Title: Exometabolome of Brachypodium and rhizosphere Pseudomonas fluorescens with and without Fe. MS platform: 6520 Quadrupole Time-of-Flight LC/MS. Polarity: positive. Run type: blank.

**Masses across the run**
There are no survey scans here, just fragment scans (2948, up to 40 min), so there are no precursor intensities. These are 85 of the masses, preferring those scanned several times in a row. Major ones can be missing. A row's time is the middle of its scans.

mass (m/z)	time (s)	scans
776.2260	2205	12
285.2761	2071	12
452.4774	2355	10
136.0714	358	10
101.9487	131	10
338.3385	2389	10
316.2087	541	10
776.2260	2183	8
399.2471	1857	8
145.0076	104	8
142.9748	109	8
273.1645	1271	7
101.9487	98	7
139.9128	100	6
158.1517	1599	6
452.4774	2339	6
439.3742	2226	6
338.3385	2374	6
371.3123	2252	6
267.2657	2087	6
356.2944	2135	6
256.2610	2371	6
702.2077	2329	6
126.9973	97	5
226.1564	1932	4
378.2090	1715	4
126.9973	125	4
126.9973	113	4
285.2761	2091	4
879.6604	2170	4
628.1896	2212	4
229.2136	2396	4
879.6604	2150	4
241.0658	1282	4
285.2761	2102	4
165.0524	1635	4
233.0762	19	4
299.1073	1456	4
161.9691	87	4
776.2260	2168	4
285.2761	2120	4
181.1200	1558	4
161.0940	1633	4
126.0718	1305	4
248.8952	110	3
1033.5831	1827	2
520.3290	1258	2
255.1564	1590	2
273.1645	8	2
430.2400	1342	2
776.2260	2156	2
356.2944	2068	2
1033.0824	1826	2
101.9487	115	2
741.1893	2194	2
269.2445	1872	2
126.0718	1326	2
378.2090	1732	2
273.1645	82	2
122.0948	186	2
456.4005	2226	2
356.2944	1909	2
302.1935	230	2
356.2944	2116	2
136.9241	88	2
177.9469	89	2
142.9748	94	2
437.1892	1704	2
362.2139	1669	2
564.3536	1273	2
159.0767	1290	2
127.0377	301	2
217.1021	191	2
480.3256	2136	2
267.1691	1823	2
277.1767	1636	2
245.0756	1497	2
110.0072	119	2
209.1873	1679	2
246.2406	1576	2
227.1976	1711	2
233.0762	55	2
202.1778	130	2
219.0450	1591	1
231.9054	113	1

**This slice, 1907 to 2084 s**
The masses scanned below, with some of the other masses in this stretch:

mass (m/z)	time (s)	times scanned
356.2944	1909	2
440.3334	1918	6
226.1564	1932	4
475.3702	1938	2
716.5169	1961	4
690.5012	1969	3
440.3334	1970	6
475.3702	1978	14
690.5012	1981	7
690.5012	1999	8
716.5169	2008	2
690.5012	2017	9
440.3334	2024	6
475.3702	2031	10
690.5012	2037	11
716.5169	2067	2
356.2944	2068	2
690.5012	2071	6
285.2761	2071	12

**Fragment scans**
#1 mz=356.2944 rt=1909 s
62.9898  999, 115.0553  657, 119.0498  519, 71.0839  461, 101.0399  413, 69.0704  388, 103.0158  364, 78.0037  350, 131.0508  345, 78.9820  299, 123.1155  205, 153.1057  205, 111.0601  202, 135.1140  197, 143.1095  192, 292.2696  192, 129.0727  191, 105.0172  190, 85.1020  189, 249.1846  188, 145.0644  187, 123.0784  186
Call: By mass alone: 123.1155 C9H15+, 105.0172 C3H5O4+, 71.0839 C5H11+.

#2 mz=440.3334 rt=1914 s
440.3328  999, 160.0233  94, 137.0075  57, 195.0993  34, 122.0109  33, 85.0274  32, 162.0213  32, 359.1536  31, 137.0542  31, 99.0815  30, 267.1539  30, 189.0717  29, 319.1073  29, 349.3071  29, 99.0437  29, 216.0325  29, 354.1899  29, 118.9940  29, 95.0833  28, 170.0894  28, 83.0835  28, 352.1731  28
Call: Best ion formula, uncertain: C25H46NO5+.

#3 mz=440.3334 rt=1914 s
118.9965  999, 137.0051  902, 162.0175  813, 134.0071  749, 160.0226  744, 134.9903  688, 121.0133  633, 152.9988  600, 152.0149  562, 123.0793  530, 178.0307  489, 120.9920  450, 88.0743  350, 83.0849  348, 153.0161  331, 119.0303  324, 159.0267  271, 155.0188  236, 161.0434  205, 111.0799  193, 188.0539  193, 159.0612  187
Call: Best ion formula, uncertain: C25H46NO5+.

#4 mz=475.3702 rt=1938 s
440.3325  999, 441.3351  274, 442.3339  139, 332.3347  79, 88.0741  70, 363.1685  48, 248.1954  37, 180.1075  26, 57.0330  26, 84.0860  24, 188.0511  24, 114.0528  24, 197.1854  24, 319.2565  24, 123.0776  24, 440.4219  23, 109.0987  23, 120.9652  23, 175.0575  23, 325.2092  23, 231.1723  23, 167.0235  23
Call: Losses from the precursor: H2O + NH3 to 440.3325. By mass alone: 88.0741 C4H10NO+. Ranked ion formulas (unconfirmed): C25H51N2O6+ 0.13.

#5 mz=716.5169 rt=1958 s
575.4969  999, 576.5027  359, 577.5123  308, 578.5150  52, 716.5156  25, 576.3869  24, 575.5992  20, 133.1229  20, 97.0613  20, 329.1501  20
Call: PE 34:2, C39H74NO8P, [M+H]+; phosphatidylethanolamine by its class-specific fragments.
Peaks: 716.5156 C39H75NO8P+ precursor; 577.5123 C37H69O4+; 575.4969 C37H67O4+

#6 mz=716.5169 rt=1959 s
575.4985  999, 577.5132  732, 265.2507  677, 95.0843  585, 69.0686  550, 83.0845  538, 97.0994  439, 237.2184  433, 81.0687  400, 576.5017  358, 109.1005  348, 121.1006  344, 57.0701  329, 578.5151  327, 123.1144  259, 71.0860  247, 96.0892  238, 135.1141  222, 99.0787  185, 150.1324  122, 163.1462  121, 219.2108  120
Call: Fragments are those of a phosphatidylethanolamine. Mass fits PE 34:2, C39H74NO8P, as [M+H]+.
Peaks: 577.5132 C37H69O4+; 575.4985 C37H67O4+; 265.2507 C18H33O+; 237.2184 C16H29O+; 163.1462 C12H19+; 121.1006 C9H13+; 109.1005 C8H13+; 99.0787 C6H11O+; 97.0994 C7H13+; 95.0843 C7H11+; 83.0845 C6H11+; 81.0687 C6H9+; 71.0860 C5H11+; 69.0686 C5H9+; 57.0701 C4H9+

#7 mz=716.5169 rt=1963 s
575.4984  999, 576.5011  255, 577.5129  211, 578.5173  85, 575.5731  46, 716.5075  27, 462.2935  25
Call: PE 34:2, C39H74NO8P, [M+H]+; phosphatidylethanolamine by its class-specific fragments.
Peaks: 577.5129 C37H69O4+; 575.4984 C37H67O4+

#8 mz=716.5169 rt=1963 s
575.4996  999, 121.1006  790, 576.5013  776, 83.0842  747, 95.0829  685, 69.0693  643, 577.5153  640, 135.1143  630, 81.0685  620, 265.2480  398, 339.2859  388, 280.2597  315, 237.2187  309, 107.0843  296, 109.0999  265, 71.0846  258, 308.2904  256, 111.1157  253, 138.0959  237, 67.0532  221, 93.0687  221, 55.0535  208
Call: Lipid: PE 34:2 (C39H74NO8P, [M+H]+).
Peaks: 577.5153 C37H69O4+; 575.4996 C37H67O4+; 339.2859 C21H39O3+; 308.2904 C20H38NO+; 280.2597 C18H34NO+; 237.2187 C16H29O+; 121.1006 C9H13+; 111.1157 C8H15+; 109.0999 C8H13+; 107.0843 C8H11+; 93.0687 C7H9+; 83.0842 C6H11+; 81.0685 C6H9+; 71.0846 C5H11+; 69.0693 C5H9+; 67.0532 C5H7+; 55.0535 C4H7+

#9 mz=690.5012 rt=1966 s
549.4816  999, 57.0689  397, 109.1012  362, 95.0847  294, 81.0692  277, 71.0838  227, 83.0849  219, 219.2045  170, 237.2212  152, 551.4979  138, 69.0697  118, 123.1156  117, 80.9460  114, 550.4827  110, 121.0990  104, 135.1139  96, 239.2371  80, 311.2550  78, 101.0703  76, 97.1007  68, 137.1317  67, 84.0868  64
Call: PE 32:1, C37H72NO8P, [M+H]+; phosphatidylethanolamine by its class-specific fragments.
Peaks: 551.4979 C35H67O4+; 549.4816 C35H65O4+; 311.2550 C19H35O3+; 137.1317 C10H17+; 123.1156 C9H15+; 109.1012 C8H13+; 97.1007 C7H13+; 95.0847 C7H11+; 83.0849 C6H11+; 81.0692 C6H9+; 69.0697 C5H9+; 57.0689 C4H9+

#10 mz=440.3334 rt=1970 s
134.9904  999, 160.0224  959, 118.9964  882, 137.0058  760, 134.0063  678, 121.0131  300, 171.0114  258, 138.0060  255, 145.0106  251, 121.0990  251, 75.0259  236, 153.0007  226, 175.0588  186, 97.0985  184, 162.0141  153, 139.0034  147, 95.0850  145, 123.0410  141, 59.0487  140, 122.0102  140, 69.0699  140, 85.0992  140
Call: By mass alone: 95.0850 C7H11+, 69.0699 C5H9+, 59.0487 C3H7O+.

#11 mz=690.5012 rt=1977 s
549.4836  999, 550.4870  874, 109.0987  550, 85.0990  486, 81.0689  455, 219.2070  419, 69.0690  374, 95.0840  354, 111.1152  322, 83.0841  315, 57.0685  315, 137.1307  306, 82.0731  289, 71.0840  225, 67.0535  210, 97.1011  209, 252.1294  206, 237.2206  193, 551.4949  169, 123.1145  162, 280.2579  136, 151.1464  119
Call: Level 3: PE 32:1 | C37H72NO8P | [M+H]+.
Peaks: 549.4836 C35H65O4+; 237.2206 C16H29O+; 151.1464 C11H19+; 137.1307 C10H17+; 111.1152 C8H15+; 97.1011 C7H13+; 95.0840 C7H11+; 83.0841 C6H11+; 81.0689 C6H9+; 71.0840 C5H11+; 69.0690 C5H9+; 67.0535 C5H7+; 57.0685 C4H9+

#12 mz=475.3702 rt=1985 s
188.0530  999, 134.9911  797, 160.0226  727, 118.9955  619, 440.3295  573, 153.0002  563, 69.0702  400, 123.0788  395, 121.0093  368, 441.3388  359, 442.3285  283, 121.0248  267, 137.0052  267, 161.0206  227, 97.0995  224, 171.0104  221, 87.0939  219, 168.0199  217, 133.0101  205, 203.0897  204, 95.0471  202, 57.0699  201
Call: By mass alone: 97.0995 C7H13+, 69.0702 C5H9+, 57.0699 C4H9+.

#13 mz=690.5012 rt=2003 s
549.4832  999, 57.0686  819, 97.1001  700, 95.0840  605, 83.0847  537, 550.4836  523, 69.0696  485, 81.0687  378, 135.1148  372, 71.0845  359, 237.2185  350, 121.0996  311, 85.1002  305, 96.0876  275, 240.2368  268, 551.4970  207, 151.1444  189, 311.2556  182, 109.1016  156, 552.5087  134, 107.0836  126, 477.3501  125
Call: Level 3: PE 32:1 | C37H72NO8P | [M+H]+. Only the total of carbons and double bonds is known.
Peaks: 551.4970 C35H67O4+; 549.4832 C35H65O4+; 311.2556 C19H35O3+; 237.2185 C16H29O+; 135.1148 C10H15+; 121.0996 C9H13+; 107.0836 C8H11+; 97.1001 C7H13+; 95.0840 C7H11+; 85.1002 C6H13+; 83.0847 C6H11+; 81.0687 C6H9+; 71.0845 C5H11+; 69.0696 C5H9+; 57.0686 C4H9+

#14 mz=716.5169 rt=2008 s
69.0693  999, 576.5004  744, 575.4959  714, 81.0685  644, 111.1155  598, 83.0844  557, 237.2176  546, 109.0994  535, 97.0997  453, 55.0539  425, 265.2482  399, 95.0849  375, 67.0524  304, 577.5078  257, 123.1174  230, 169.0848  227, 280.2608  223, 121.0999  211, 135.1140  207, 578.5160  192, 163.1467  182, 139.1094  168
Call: [M+H]+ of PE 34:2, C39H74NO8P (rule-based lipid annotation).
Peaks: 575.4959 C37H67O4+; 280.2608 C18H34NO+; 169.0848 C9H13O3+; 163.1467 C12H19+; 121.0999 C9H13+; 111.1155 C8H15+; 109.0994 C8H13+; 97.0997 C7H13+; 95.0849 C7H11+; 83.0844 C6H11+; 81.0685 C6H9+; 69.0693 C5H9+; 55.0539 C4H7+

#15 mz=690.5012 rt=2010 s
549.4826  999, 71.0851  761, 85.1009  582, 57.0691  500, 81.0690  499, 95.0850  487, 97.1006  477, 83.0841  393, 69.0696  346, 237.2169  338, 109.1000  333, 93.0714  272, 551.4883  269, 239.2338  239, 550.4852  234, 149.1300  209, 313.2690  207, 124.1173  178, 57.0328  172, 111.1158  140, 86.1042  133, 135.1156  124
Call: Fragments are those of a phosphatidylethanolamine. Mass fits PE 32:1, C37H72NO8P, as [M+H]+.
Peaks: 549.4826 C35H65O4+; 313.2690 C19H37O3+; 239.2338 C16H31O+; 135.1156 C10H15+; 111.1158 C8H15+; 109.1000 C8H13+; 97.1006 C7H13+; 95.0850 C7H11+; 85.1009 C6H13+; 83.0841 C6H11+; 81.0690 C6H9+; 71.0851 C5H11+; 69.0696 C5H9+; 57.0691 C4H9+; 57.0328 C3H5O+

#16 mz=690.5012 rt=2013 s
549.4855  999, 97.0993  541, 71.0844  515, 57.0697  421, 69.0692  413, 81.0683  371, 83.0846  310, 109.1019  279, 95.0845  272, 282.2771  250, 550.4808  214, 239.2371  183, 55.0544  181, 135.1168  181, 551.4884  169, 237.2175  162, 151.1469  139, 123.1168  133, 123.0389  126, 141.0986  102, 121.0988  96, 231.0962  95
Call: [M+H]+ of PE 32:1, C37H72NO8P (rule-based lipid annotation).
Peaks: 550.4808 C34H64NO4+; 549.4855 C35H65O4+; 282.2771 C18H36NO+; 231.0962 C7H20O6P+; 151.1469 C11H19+; 123.1168 C9H15+; 97.0993 C7H13+; 95.0845 C7H11+; 83.0846 C6H11+; 81.0683 C6H9+; 71.0844 C5H11+; 69.0692 C5H9+; 57.0697 C4H9+; 55.0544 C4H7+

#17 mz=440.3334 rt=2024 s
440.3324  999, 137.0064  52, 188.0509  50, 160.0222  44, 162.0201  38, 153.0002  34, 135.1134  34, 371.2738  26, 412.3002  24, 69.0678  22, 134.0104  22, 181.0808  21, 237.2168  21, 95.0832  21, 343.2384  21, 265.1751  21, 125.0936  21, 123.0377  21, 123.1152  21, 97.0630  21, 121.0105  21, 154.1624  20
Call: Best ion formula, uncertain: C25H46NO5+. A better scan would help confirm this.

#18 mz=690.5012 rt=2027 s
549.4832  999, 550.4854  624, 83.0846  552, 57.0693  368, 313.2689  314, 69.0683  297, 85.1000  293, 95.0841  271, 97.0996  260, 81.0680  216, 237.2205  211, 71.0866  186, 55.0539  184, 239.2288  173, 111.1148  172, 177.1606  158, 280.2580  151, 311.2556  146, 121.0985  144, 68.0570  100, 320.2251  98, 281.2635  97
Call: Fragments are those of a phosphatidylethanolamine. Mass fits PE 32:1, C37H72NO8P, as [M+H]+.
Peaks: 549.4832 C35H65O4+; 311.2556 C19H35O3+; 237.2205 C16H29O+; 97.0996 C7H13+; 95.0841 C7H11+; 85.1000 C6H13+; 83.0846 C6H11+; 69.0683 C5H9+; 57.0693 C4H9+; 55.0539 C4H7+

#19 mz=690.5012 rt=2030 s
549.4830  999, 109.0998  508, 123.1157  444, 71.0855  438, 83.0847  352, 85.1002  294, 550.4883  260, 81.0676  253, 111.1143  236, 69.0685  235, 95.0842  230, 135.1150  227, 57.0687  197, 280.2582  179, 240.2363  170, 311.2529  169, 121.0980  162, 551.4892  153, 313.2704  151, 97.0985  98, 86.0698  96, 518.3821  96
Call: [M+H]+ of PE 32:1, C37H72NO8P (rule-based lipid annotation). Sum composition; the individual chains are not resolved.
Peaks: 549.4830 C35H65O4+; 313.2704 C19H37O3+; 135.1150 C10H15+; 123.1157 C9H15+; 109.0998 C8H13+; 95.0842 C7H11+; 85.1002 C6H13+; 83.0847 C6H11+; 71.0855 C5H11+; 69.0685 C5H9+; 57.0687 C4H9+

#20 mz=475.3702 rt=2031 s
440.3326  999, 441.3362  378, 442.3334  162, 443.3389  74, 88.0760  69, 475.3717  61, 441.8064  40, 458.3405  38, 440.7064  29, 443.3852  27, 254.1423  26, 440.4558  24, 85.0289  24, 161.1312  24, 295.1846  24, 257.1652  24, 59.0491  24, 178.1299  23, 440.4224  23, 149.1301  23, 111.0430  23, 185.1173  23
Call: Losses from the precursor: H2O + NH3 to 440.3326. By mass alone: 88.0760 C4H10NO+.

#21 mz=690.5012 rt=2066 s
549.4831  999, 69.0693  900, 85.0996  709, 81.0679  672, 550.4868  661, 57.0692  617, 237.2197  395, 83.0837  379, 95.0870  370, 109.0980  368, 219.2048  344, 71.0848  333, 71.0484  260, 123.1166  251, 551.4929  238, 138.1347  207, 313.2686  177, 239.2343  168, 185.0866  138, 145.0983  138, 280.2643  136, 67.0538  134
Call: phosphatidylethanolamine; PE 32:1; C37H72NO8P; [M+H]+.
Peaks: 549.4831 C35H65O4+; 239.2343 C16H31O+; 237.2197 C16H29O+; 123.1166 C9H15+; 85.0996 C6H13+; 71.0848 C5H11+; 71.0484 C4H7O+; 69.0693 C5H9+; 67.0538 C5H7+; 57.0692 C4H9+

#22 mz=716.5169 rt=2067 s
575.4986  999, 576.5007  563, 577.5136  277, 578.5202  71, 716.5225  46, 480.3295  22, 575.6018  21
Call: [M+H]+ of PE 34:2, C39H74NO8P (rule-based lipid annotation).
Peaks: 716.5225 C39H75NO8P+ precursor; 577.5136 C37H69O4+; 575.4986 C37H67O4+

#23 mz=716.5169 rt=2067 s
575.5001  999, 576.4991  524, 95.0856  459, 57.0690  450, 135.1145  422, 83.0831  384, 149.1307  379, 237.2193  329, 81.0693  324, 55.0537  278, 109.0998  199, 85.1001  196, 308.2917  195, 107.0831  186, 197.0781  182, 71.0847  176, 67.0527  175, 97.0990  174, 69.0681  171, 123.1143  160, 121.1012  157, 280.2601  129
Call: PE 34:2, C39H74NO8P, [M+H]+; phosphatidylethanolamine by its class-specific fragments.
Peaks: 575.5001 C37H67O4+; 308.2917 C20H38NO+; 280.2601 C18H34NO+; 237.2193 C16H29O+; 197.0781 C10H13O4+; 149.1307 C11H17+; 121.1012 C9H13+; 109.0998 C8H13+; 95.0856 C7H11+; 85.1001 C6H13+; 81.0693 C6H9+; 71.0847 C5H11+; 67.0527 C5H7+; 57.0690 C4H9+; 55.0537 C4H7+

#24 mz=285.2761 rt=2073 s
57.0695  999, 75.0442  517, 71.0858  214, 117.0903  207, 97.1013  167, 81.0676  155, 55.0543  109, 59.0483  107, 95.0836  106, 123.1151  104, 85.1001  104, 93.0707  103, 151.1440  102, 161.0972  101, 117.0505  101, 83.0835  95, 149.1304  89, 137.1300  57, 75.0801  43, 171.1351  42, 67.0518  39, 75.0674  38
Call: Likely formula C18H36O2 ([M+H]+, ion C18H37O2+). Estimated probability 0.96.
Chance of each structure for C18H36O2 [M+H]+: dodecyl 2,3-dimethylbutanoate, CCCCCCCCCCCCOC(=O)C(C)C(C)C 0.50; stearic acid, CCCCCCCCCCCCCCCCCC(=O)O 0.11; none of these 0.39
Peaks: 149.1304 C11H17+; 123.1151 C9H15+; 117.0903 C6H13O2+; 97.1013 C7H13+; 85.1001 C6H13+; 75.0801 C4H11O+; 75.0442 C3H7O2+; 71.0858 C5H11+; 59.0483 C3H7O+; 57.0695 C4H9+; 55.0543 C4H7+

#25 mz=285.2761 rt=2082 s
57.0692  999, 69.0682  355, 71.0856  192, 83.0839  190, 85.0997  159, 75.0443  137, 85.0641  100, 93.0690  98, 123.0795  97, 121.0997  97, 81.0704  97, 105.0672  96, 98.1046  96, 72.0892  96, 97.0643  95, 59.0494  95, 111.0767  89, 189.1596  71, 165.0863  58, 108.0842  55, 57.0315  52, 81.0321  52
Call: Likely formula C18H36O2 ([M+H]+, ion C18H37O2+). Estimated probability 0.96.
Chance of each structure for C18H36O2 [M+H]+: stearic acid, CCCCCCCCCCCCCCCCCC(=O)O 0.45; 2,5-dimethylhexadecanoic acid, CCCCCCCCCCCC(C)CCC(C)C(=O)O 0.03; methyl 2,6,10-trimethyltetradecanoate, CCCCC(C)CCCC(C)CCCC(C)C(=O)OC 0.03; none of these 0.49
Peaks: 121.0997 C9H13+; 97.0643 C6H9O+; 93.0690 C7H9+; 85.0997 C6H13+; 85.0641 C5H9O+; 83.0839 C6H11+; 75.0443 C3H7O2+; 71.0856 C5H11+; 69.0682 C5H9+; 59.0494 C3H7O+; 57.0692 C4H9+

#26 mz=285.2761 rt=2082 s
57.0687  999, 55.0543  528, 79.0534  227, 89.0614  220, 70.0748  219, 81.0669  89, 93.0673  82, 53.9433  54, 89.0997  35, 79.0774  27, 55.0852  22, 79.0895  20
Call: Likely formula C18H36O2 ([M+H]+, ion C18H37O2+). Estimated probability 0.81.
Chance of each structure for C18H36O2 [M+H]+: stearic acid, CCCCCCCCCCCCCCCCCC(=O)O 0.44; ethyl hexadecanoate, CCCCCCCCCCCCCCCC(=O)OCC 0.04; Methyl heptadecanoate, CCCCCCCCCCCCCCCCC(=O)OC 0.03; Hexyl laurate, CCCCCCCCCCCC(=O)OCCCCCC 0.03; none of these 0.46
Peaks: 79.0534 C6H7+; 57.0687 C4H9+; 55.0543 C4H7+

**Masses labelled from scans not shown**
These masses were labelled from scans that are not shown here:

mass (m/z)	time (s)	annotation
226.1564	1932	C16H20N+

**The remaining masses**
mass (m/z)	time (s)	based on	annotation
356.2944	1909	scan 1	unknown
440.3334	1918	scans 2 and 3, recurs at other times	tentatively C25H46NO5+ (perhaps background, or a peak's tail)
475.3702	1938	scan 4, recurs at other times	unknown (perhaps background, or a peak's tail)
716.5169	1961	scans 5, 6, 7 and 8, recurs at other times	PE 34:2, C39H74NO8P [M+H]+ (perhaps background, or a peak's tail)
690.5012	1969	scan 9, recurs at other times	PE 32:1, C37H72NO8P [M+H]+ (perhaps background, or a peak's tail)
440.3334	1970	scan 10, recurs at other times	unknown (perhaps background, or a peak's tail)
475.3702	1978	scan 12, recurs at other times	unknown (perhaps background, or a peak's tail)
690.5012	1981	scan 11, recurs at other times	PE 32:1, C37H72NO8P [M+H]+ (perhaps background, or a peak's tail)
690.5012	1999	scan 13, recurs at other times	PE 32:1, C37H72NO8P [M+H]+ (perhaps background, or a peak's tail)
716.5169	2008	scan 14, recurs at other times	PE 34:2, C39H74NO8P [M+H]+ (perhaps background, or a peak's tail)
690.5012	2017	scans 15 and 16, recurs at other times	PE 32:1, C37H72NO8P [M+H]+ (perhaps background, or a peak's tail)
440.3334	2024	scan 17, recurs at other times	tentatively C25H46NO5+ (perhaps background, or a peak's tail)
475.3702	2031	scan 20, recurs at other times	unknown (perhaps background, or a peak's tail)
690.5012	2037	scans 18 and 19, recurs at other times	PE 32:1, C37H72NO8P [M+H]+ (perhaps background, or a peak's tail)
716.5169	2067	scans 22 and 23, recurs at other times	PE 34:2, C39H74NO8P [M+H]+ (perhaps background, or a peak's tail)
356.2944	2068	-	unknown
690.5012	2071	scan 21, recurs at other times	PE 32:1, C37H72NO8P [M+H]+ (perhaps background, or a peak's tail)
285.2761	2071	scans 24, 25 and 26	probably C18H36O2 [M+H]+